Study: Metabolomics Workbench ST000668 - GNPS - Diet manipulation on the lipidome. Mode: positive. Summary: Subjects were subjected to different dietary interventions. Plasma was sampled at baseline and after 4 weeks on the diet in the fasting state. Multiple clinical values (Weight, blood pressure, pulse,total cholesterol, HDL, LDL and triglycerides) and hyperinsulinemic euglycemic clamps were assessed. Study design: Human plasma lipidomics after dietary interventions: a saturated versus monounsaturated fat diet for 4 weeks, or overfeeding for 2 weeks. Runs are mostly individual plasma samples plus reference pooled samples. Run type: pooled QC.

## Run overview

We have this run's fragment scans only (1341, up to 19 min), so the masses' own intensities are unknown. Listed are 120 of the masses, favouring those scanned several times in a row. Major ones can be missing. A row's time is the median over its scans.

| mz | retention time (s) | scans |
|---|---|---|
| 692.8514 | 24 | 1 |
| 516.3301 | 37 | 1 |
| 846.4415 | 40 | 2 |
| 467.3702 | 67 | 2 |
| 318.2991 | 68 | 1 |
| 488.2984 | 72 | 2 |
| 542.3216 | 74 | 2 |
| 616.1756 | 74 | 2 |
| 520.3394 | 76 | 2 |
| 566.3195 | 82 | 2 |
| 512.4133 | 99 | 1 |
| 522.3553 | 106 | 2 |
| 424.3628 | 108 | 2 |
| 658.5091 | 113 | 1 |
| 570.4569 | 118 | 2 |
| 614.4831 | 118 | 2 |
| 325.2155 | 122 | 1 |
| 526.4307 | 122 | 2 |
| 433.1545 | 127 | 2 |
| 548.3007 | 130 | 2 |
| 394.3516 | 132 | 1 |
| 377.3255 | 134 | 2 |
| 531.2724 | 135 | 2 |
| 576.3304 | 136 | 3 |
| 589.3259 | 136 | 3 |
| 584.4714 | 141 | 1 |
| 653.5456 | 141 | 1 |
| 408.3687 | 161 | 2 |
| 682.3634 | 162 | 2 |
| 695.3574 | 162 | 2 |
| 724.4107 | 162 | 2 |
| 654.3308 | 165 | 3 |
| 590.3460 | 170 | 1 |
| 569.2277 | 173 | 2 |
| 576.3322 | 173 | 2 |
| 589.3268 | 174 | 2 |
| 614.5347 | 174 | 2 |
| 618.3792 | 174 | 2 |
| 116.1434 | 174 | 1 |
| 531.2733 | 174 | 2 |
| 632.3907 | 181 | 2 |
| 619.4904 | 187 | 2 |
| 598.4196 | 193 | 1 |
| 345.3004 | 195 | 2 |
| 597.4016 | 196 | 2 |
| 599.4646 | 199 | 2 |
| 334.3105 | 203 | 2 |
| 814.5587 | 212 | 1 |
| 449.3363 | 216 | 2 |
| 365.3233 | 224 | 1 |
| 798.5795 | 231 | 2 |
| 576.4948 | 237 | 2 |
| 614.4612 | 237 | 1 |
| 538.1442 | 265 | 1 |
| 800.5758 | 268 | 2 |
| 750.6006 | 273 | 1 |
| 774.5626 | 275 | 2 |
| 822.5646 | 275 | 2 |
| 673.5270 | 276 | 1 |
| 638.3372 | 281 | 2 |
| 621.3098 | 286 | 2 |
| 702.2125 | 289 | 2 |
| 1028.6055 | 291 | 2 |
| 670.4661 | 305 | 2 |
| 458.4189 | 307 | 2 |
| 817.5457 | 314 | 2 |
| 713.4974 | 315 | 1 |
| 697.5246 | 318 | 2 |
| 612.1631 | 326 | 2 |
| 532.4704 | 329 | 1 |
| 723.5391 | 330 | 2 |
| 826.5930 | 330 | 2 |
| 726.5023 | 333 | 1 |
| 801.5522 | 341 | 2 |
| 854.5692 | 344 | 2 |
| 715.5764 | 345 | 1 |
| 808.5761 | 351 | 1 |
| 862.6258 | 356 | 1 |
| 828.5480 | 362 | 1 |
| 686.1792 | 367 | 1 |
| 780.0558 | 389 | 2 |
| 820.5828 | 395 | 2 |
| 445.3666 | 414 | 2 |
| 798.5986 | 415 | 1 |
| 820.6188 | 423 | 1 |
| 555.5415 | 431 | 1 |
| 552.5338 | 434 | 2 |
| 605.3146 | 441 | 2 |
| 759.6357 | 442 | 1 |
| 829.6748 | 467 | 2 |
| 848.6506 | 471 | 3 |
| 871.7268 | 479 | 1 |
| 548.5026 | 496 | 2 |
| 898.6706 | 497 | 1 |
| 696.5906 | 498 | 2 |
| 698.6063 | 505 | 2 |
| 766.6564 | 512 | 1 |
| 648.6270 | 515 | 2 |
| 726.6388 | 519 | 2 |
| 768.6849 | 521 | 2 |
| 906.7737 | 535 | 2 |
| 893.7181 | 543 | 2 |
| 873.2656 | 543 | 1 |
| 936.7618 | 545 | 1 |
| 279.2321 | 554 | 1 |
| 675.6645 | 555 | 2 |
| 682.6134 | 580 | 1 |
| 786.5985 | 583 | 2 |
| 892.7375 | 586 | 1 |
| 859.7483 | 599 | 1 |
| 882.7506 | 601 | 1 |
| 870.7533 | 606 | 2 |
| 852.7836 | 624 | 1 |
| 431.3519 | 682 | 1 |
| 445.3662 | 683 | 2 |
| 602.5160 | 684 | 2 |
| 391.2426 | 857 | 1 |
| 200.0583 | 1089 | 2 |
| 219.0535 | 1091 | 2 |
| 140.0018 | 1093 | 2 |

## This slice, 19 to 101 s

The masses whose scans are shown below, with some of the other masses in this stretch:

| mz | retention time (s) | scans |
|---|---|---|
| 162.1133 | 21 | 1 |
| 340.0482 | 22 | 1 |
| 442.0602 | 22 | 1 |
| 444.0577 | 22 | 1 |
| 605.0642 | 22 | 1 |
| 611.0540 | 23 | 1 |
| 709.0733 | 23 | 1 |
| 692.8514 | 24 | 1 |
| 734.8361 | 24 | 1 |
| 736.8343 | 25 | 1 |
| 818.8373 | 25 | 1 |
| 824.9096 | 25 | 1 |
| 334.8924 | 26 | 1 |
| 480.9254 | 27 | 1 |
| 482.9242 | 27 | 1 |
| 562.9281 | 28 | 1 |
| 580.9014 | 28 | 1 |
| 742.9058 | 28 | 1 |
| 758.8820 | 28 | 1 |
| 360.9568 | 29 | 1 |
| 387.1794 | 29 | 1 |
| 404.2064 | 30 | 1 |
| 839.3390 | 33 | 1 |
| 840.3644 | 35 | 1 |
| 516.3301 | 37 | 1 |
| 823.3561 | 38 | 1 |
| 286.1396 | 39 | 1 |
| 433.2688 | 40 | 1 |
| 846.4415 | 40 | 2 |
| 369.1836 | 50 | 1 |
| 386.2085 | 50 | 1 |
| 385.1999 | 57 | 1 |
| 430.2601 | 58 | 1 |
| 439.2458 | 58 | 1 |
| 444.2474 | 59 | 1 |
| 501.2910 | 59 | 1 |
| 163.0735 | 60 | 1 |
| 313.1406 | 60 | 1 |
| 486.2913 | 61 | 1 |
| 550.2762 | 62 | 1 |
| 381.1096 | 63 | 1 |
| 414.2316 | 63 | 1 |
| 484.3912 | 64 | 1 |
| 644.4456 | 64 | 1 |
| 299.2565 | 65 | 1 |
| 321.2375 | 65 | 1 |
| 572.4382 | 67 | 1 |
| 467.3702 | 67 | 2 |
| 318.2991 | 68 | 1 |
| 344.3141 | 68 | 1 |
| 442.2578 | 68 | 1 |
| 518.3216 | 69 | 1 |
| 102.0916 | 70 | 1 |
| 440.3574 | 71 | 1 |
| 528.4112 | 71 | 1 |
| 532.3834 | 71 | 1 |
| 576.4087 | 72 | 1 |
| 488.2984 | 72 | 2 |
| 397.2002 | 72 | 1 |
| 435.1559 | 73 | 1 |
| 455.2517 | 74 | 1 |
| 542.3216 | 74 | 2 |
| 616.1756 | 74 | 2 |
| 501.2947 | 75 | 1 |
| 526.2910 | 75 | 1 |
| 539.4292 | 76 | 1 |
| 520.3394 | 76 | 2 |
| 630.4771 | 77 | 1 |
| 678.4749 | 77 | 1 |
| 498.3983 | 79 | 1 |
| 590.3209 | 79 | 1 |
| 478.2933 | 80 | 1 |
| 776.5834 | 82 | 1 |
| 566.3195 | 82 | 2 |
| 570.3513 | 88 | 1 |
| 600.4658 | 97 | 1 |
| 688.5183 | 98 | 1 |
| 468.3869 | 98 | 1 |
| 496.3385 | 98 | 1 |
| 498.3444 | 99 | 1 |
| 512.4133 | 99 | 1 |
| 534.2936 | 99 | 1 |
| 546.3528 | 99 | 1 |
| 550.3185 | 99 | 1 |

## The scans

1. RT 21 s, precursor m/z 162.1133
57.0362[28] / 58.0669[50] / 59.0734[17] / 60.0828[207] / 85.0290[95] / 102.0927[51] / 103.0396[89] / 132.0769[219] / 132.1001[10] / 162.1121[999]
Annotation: Composition C7H16NO3+; not identified further. Estimated probability 1.00. Likely class: Organonitrogen compounds.
Fragment ions:
85.0290: C4H5O2+
103.0396: C4H7O3+ (loss of C3H9N)
162.1121: C7H16NO3+ precursor

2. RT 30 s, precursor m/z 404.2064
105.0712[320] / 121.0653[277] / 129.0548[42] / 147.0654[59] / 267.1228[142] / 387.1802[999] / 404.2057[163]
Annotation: Likely formula C22H26O6 ([M+NH4]+, ion C22H30NO6+). Estimated probability 0.99.
Fragment ions:
121.0653: C8H9O+
129.0548: C6H9O3+
147.0654: C6H11O4+
267.1228: C14H19O5+
387.1802: C22H27O6+ (loss of NH3)
404.2057: C22H30NO6+ precursor
Possible structures for C22H26O6 [M+NH4]+ (probability):
Cc1ccc(C2OC3COC(c4ccc(C)cc4)OC3C(C(O)CO)O2)cc1, p=47%
Cc1cccc(C2OC3COC(c4cccc(C)c4)OC3C(C(O)CO)O2)c1, p=6%
Cc1ccccc1C1OC2COC(c3ccccc3C)OC2C(C(O)CO)O1, p=5%
Cc1ccc(C2OCC(C3OC(c4ccc(C)cc4)OC3C(O)CO)O2)cc1, p=4%
something else, p=38%

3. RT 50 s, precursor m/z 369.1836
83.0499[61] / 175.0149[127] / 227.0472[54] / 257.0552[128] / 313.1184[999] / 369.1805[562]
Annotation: Tentative composition C21H25N2O4+. Estimated probability 0.73.
Fragment ions:
83.0499: C5H7O+
257.0552: C13H9N2O4+
313.1184: C17H17N2O4+ (loss of C4H8)
369.1805: C21H25N2O4+ precursor

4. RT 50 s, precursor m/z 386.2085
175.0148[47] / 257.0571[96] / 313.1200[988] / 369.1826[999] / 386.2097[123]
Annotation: Tentative composition C19H33NO5P+. Estimated probability 0.57.
Fragment ions:
175.0148: C6H8O4P+
257.0571: C11H14O5P+
313.1200: C15H22O5P+ (loss of C4H11N)
369.1826: C19H30O5P+ (loss of NH3)
386.2097: C19H33NO5P+ precursor

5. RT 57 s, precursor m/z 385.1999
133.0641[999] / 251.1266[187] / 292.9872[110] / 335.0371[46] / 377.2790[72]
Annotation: Ranked ion formulas (unconfirmed): C23H29O5+ 0.66. Assuming C23H29O5+: assigned product ions: 251.1266 C14H19O4+, 133.0641 C9H9O+. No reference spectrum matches.

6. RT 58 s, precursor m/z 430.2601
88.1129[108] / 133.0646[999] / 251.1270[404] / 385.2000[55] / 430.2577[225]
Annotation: Low-mass fragments fit 88.1129 C5H14N+. Ranked ion formulas (unconfirmed): C25H36NO5+ 0.36. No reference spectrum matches.

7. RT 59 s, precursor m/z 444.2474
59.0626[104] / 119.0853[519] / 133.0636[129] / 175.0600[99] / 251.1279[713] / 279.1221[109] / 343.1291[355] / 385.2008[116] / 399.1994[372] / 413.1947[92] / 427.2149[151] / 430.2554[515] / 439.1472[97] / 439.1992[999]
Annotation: Low-mass fragments fit 119.0853 C9H11+. Formula: undetermined. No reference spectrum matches.

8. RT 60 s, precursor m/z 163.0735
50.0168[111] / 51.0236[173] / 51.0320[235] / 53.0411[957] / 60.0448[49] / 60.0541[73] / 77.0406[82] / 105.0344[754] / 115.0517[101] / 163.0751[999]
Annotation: Likely formula C10H10O2 ([M+H]+, ion C10H11O2+).

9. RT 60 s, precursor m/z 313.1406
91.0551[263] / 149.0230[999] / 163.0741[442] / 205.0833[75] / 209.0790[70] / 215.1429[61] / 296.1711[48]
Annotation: Likely Benzyl butyl phthalate, CCCCOC(=O)c1ccccc1C(=O)OCc1ccccc1 or a close isomer (C19H20O4, [M+H]+). Estimated probability 0.89.
Fragment ions:
91.0551: C7H7+
149.0230: C8H5O3+
163.0741: C10H11O2+
215.1429: C15H19O+ (loss of C4H2O3)
Possible structures for C19H20O4 [M+H]+ (probability):
Benzyl butyl phthalate, CCCCOC(=O)c1ccccc1C(=O)OCc1ccccc1, p=43%
something else, p=57%

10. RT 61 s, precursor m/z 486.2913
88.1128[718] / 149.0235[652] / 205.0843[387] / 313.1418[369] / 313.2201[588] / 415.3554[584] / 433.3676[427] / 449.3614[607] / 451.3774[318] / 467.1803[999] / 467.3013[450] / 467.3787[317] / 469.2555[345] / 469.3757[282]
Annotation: Low-mass fragments fit 88.1128 C5H14N+. Formula: undetermined. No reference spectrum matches.

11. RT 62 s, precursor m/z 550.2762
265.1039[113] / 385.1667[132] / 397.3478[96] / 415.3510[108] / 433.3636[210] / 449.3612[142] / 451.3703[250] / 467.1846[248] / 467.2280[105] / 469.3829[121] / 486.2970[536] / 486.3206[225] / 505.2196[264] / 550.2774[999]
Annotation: Precursor loses C2H7N to 505.2196. Formula: undetermined. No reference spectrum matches.

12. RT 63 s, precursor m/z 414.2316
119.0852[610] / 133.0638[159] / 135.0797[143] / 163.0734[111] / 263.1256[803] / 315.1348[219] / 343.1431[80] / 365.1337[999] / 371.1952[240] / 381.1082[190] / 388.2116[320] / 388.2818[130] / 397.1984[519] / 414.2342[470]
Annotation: Low-mass fragments fit 119.0852 C9H11+. Formula: undetermined. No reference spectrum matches.

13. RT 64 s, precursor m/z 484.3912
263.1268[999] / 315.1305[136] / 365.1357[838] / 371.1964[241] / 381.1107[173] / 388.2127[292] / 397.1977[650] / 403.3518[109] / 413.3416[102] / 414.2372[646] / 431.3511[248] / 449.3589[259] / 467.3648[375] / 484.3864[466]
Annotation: Precursor loses NH3 to 467.3648. Formula: undetermined. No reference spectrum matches.

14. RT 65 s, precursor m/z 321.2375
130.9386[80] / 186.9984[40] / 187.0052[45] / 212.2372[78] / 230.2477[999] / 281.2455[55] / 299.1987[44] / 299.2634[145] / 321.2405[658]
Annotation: Ranked ion formulas (unconfirmed): C15H33N2O5+ 0.14. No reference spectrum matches.

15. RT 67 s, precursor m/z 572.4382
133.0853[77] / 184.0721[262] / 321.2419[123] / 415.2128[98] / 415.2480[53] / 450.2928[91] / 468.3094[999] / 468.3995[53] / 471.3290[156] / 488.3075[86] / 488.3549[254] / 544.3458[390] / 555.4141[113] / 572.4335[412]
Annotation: Tentative composition C28H62NO10+. The call may need more than this one scan. Much of the strong signal is not assigned to this ion.

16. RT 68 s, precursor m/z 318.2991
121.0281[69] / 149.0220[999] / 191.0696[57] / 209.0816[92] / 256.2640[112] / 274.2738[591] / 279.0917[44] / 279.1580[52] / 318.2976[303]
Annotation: Likely formula C18H40NO3 ([M]+, ion C18H40NO3+).

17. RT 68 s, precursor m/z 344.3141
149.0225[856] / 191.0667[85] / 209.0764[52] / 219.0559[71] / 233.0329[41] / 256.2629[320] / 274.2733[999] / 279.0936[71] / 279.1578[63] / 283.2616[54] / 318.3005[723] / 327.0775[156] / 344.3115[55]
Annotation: Tentative composition C20H42NO3+. Estimated probability 0.65.
Fragment ions:
256.2629: C16H34NO+ (loss of C4H8O2)
274.2733: C16H36NO2+ (loss of C4H6O)
283.2616: C18H35O2+ (loss of C2H7NO)
318.3005: C18H40NO3+ (loss of C2H2)
344.3115: C20H42NO3+ precursor

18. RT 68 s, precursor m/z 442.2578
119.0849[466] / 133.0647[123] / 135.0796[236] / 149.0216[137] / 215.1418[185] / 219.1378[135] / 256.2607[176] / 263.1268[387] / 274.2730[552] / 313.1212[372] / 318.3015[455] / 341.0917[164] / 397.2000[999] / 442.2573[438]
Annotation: Precursor loses C2H7N to 397.2000. Low-mass fragments fit 119.0849 C9H11+. Formula: undetermined. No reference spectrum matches.

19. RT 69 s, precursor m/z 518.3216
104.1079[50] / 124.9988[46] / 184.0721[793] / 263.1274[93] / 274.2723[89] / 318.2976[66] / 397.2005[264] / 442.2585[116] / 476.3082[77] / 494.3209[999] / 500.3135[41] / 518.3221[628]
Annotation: lysophosphatidylcholine; LPC 18:3; C26H48NO7P; [M+H]+. The chain is known only by its carbons and double bonds.
Fragment ions:
104.1079: C5H14NO+
124.9988: C2H6O4P+
184.0721: C5H15NO4P+
263.1274: C15H19O4+
274.2723: C16H36NO2+
318.2976: C18H40NO3+
500.3135: C26H47NO6P+ (loss of H2O)
518.3221: C26H49NO7P+ precursor

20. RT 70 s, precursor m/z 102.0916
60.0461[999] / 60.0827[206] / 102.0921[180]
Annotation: Tentative composition C5H12NO+. Much of the strong signal is not assigned to this ion.

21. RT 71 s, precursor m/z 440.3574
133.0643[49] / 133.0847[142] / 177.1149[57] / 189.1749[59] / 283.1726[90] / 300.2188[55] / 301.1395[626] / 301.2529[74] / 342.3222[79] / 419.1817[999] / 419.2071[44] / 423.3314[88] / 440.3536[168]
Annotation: Likely formula C22H46O7 ([M+NH4]+, ion C22H50NO7+). Much of the strong signal is not assigned to this ion.

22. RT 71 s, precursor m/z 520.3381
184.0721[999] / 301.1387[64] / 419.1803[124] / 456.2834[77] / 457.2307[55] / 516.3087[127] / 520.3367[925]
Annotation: A weak lead: LPC 18:2, C26H50NO7P, [M+H]+. Estimated probability 0.67.
Fragment ions:
184.0721: C5H15NO4P+
301.1387: C11H26O7P+
456.2834: C24H43NO5P+
520.3367: C26H51NO7P+ precursor

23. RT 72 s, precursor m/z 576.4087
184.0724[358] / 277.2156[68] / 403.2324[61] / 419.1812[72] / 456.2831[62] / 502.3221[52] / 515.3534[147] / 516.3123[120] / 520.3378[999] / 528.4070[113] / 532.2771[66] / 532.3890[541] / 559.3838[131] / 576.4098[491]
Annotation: Precursor loses NH3 to 559.3838, CH4S to 528.4070. Formula: undetermined. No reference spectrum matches.

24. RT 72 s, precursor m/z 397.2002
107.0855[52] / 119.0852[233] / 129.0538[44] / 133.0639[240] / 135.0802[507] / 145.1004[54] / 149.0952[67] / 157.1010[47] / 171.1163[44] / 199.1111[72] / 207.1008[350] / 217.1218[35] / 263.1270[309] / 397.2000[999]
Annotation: Tentative composition C24H29O5+. Estimated probability 0.58.
Fragment ions:
107.0855: C8H11+
119.0852: C9H11+
129.0538: C6H9O3+
133.0639: C9H9O+
135.0802: C9H11O+
145.1004: C11H13+
149.0952: C10H13O+
157.1010: C12H13+
171.1163: C13H15+
199.1111: C14H15O+
207.1008: C12H15O3+
217.1218: C14H17O2+
263.1270: C15H19O4+
397.2000: C24H29O5+ precursor
Possible structures for C24H30O6 [M+H-H2O]+ (probability):
Dimethyldibenzylidene sorbitol, Cc1ccc(C2OC3COC(c4ccc(C)c(C)c4)OC3C(C(O)CO)O2)cc1C, p=10%
Cc1cc(C)cc(C2OC3COC(c4cc(C)cc(C)c4)OC3C(C(O)CO)O2)c1, p=3%
something else, p=87%

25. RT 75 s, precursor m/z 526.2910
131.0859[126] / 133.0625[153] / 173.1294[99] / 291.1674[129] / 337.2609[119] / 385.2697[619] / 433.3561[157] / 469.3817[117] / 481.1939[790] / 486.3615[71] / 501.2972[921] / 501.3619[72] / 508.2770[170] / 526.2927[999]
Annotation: lysophosphatidylethanolamine; LPE 22:6; C27H44NO7P; [M+H]+.
Fragment ions:
131.0859: C10H11+
337.2609: C20H35NO3+•
526.2927: C27H45NO7P+ precursor

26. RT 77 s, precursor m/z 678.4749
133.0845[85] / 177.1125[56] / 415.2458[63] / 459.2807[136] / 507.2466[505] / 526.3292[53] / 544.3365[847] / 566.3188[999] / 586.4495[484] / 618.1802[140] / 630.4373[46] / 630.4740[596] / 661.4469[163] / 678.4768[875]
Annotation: Precursor loses NH3 to 661.4469, CH4S to 630.4740. Formula: undetermined. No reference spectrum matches.

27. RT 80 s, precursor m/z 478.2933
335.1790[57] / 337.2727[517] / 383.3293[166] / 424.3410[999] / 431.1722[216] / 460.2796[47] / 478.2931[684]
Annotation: Level 3: LPE 18:2 | C23H44NO7P | [M+H]+. The chain is known only by its carbons and double bonds.
Fragment ions:
337.2727: C21H37O3+
460.2796: C23H43NO6P+ (loss of H2O)
478.2931: C23H45NO7P+ precursor

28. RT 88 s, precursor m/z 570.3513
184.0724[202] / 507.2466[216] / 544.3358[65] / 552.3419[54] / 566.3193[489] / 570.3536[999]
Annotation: Lipid: LPC 22:5 (C30H52NO7P, [M+H]+). The chain is known only by its carbons and double bonds.
Fragment ions:
184.0724: C5H15NO4P+
544.3358: C28H51NO7P+ (loss of C2H2)
552.3419: C30H51NO6P+ (loss of H2O)
570.3536: C30H53NO7P+ precursor

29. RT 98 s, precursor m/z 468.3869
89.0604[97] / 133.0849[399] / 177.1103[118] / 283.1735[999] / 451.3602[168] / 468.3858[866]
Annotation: Likely formula C24H50O7 ([M+NH4]+, ion C24H54NO7+). Estimated probability 0.98. Likely class: Organooxygen compounds.
Fragment ions:
283.1735: C12H27O7+
451.3602: C24H51O7+ (loss of NH3)
468.3858: C24H54NO7+ precursor
Possible structures for C24H50O7 [M+NH4]+ (probability):
Hexaethylene glycol monododecyl ether, CCCCCCCCCCCCOCCOCCOCCOCCOCCOCCO, p=45%
CCCCCCCCCCC(C)OCCOCCOCCOCCOCCOCCO (in silico), p=4%
CCCCCCCC(CCCC)OCCOCCOCCOCCOCCOCCO, p=3%
something else, p=48%

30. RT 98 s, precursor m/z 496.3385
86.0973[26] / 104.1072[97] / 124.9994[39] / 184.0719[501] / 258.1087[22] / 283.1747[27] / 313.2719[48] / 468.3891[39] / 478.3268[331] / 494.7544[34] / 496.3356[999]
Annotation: LPC 16:0, C24H50NO7P, [M+H]+; lysophosphatidylcholine by its class-specific fragments.
Fragment ions:
86.0973: C5H12N+
104.1072: C5H14NO+
124.9994: C2H6O4P+
184.0719: C5H15NO4P+
258.1087: C8H21NO6P+
313.2719: C19H37O3+
478.3268: C24H49NO6P+ (loss of H2O)
496.3356: C24H51NO7P+ precursor

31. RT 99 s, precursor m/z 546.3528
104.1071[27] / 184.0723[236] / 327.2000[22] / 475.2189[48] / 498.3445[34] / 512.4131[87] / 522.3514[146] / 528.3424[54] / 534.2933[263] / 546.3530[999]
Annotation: Level 3: LPC 20:3 | C28H52NO7P | [M+H]+. Double-bond position and branching are not determined.
Fragment ions:
104.1071: C5H14NO+
184.0723: C5H15NO4P+
528.3424: C28H51NO6P+ (loss of H2O)
546.3530: C28H53NO7P+ precursor

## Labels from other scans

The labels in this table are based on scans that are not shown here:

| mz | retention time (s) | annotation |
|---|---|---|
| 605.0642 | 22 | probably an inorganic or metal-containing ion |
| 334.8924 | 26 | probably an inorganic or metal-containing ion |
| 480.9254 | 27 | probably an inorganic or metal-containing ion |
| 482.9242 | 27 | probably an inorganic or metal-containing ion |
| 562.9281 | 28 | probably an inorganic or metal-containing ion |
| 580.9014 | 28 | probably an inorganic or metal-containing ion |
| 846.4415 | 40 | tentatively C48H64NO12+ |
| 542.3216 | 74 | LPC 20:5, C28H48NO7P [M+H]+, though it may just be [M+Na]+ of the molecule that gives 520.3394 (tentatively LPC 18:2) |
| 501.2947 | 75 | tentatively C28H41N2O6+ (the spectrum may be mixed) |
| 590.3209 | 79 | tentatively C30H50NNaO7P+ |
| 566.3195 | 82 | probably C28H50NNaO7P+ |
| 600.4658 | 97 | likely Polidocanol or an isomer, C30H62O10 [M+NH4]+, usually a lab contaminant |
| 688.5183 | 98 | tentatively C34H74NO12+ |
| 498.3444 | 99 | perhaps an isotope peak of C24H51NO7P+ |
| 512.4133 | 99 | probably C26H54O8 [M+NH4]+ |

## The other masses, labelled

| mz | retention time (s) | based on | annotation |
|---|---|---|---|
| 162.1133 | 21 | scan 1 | C7H16NO3+ |
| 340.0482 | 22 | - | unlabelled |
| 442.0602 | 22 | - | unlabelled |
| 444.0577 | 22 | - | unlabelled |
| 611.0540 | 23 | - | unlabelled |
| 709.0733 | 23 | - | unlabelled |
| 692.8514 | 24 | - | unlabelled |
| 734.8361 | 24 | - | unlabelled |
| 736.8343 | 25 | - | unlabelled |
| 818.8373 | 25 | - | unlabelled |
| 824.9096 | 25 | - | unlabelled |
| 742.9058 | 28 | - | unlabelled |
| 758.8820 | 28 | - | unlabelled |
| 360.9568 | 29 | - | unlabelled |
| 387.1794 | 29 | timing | probably [M+H]+ of the molecule that gives 404.2064 (C22H26O6) |
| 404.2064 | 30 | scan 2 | probably C22H26O6 [M+NH4]+ |
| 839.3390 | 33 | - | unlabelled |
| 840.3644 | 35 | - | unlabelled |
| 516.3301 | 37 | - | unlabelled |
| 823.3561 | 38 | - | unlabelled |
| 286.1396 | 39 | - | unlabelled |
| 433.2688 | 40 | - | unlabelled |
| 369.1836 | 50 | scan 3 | tentatively C21H25N2O4+ |
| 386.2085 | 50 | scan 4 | tentatively C19H33NO5P+ |
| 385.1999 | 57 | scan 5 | unlabelled |
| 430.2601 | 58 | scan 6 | unlabelled |
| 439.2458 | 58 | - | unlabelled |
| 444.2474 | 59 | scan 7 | unlabelled |
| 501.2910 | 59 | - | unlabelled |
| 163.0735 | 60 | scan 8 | probably C10H10O2 [M+H]+ |
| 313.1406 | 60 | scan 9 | likely Benzyl butyl phthalate or an isomer, C19H20O4 [M+H]+, usually a lab contaminant |
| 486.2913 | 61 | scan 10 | unlabelled |
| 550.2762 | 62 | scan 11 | unlabelled |
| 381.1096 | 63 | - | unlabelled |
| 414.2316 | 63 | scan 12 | unlabelled |
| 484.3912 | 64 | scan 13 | unlabelled |
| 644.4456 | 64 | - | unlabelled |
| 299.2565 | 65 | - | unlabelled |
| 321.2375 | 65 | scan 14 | unlabelled |
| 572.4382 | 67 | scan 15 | tentatively C28H62NO10+ (the spectrum may be mixed) |
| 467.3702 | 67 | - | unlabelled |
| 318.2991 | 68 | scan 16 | probably C18H40NO3 [M]+ |
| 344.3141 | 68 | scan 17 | tentatively C20H42NO3+ |
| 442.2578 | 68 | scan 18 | unlabelled |
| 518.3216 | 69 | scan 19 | LPC 18:3, C26H48NO7P [M+H]+ |
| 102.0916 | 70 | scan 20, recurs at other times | tentatively C5H12NO+ (the spectrum may be mixed) (perhaps background, or a peak's tail) |
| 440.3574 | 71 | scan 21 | probably C22H46O7 [M+NH4]+ (the spectrum may be mixed) |
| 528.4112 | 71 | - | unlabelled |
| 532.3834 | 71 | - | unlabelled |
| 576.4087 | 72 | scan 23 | unlabelled |
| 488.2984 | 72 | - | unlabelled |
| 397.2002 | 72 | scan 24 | tentatively C24H29O5+ |
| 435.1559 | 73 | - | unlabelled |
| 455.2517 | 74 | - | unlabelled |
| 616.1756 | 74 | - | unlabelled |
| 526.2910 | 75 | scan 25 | LPE 22:6, C27H44NO7P [M+H]+ |
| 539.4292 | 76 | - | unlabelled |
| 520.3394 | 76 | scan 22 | tentatively LPC 18:2, C26H50NO7P [M+H]+ |
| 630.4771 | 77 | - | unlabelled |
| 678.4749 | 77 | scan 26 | unlabelled |
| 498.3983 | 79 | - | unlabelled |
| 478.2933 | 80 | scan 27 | LPE 18:2, C23H44NO7P [M+H]+ |
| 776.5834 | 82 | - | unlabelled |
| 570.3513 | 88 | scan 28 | LPC 22:5, C30H52NO7P [M+H]+ |
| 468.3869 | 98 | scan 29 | probably C24H50O7 [M+NH4]+ |
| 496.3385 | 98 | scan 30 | LPC 16:0, C24H50NO7P [M+H]+ |
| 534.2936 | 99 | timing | probably [M+K]+ of the molecule that gives 496.3385 (LPC 16:0) |
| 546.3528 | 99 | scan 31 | LPC 20:3, C28H52NO7P [M+H]+ |
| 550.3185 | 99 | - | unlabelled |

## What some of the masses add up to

- At 30 s, 2 masses probably come from one molecule, C22H26O6: 404.2064 [M+NH4]+ and 387.1794 [M+H]+.
- At 98 s, 2 masses probably come from one molecule, LPC 16:0 (C24H50NO7P): 496.3385 [M+H]+ and 534.2936 [M+K]+.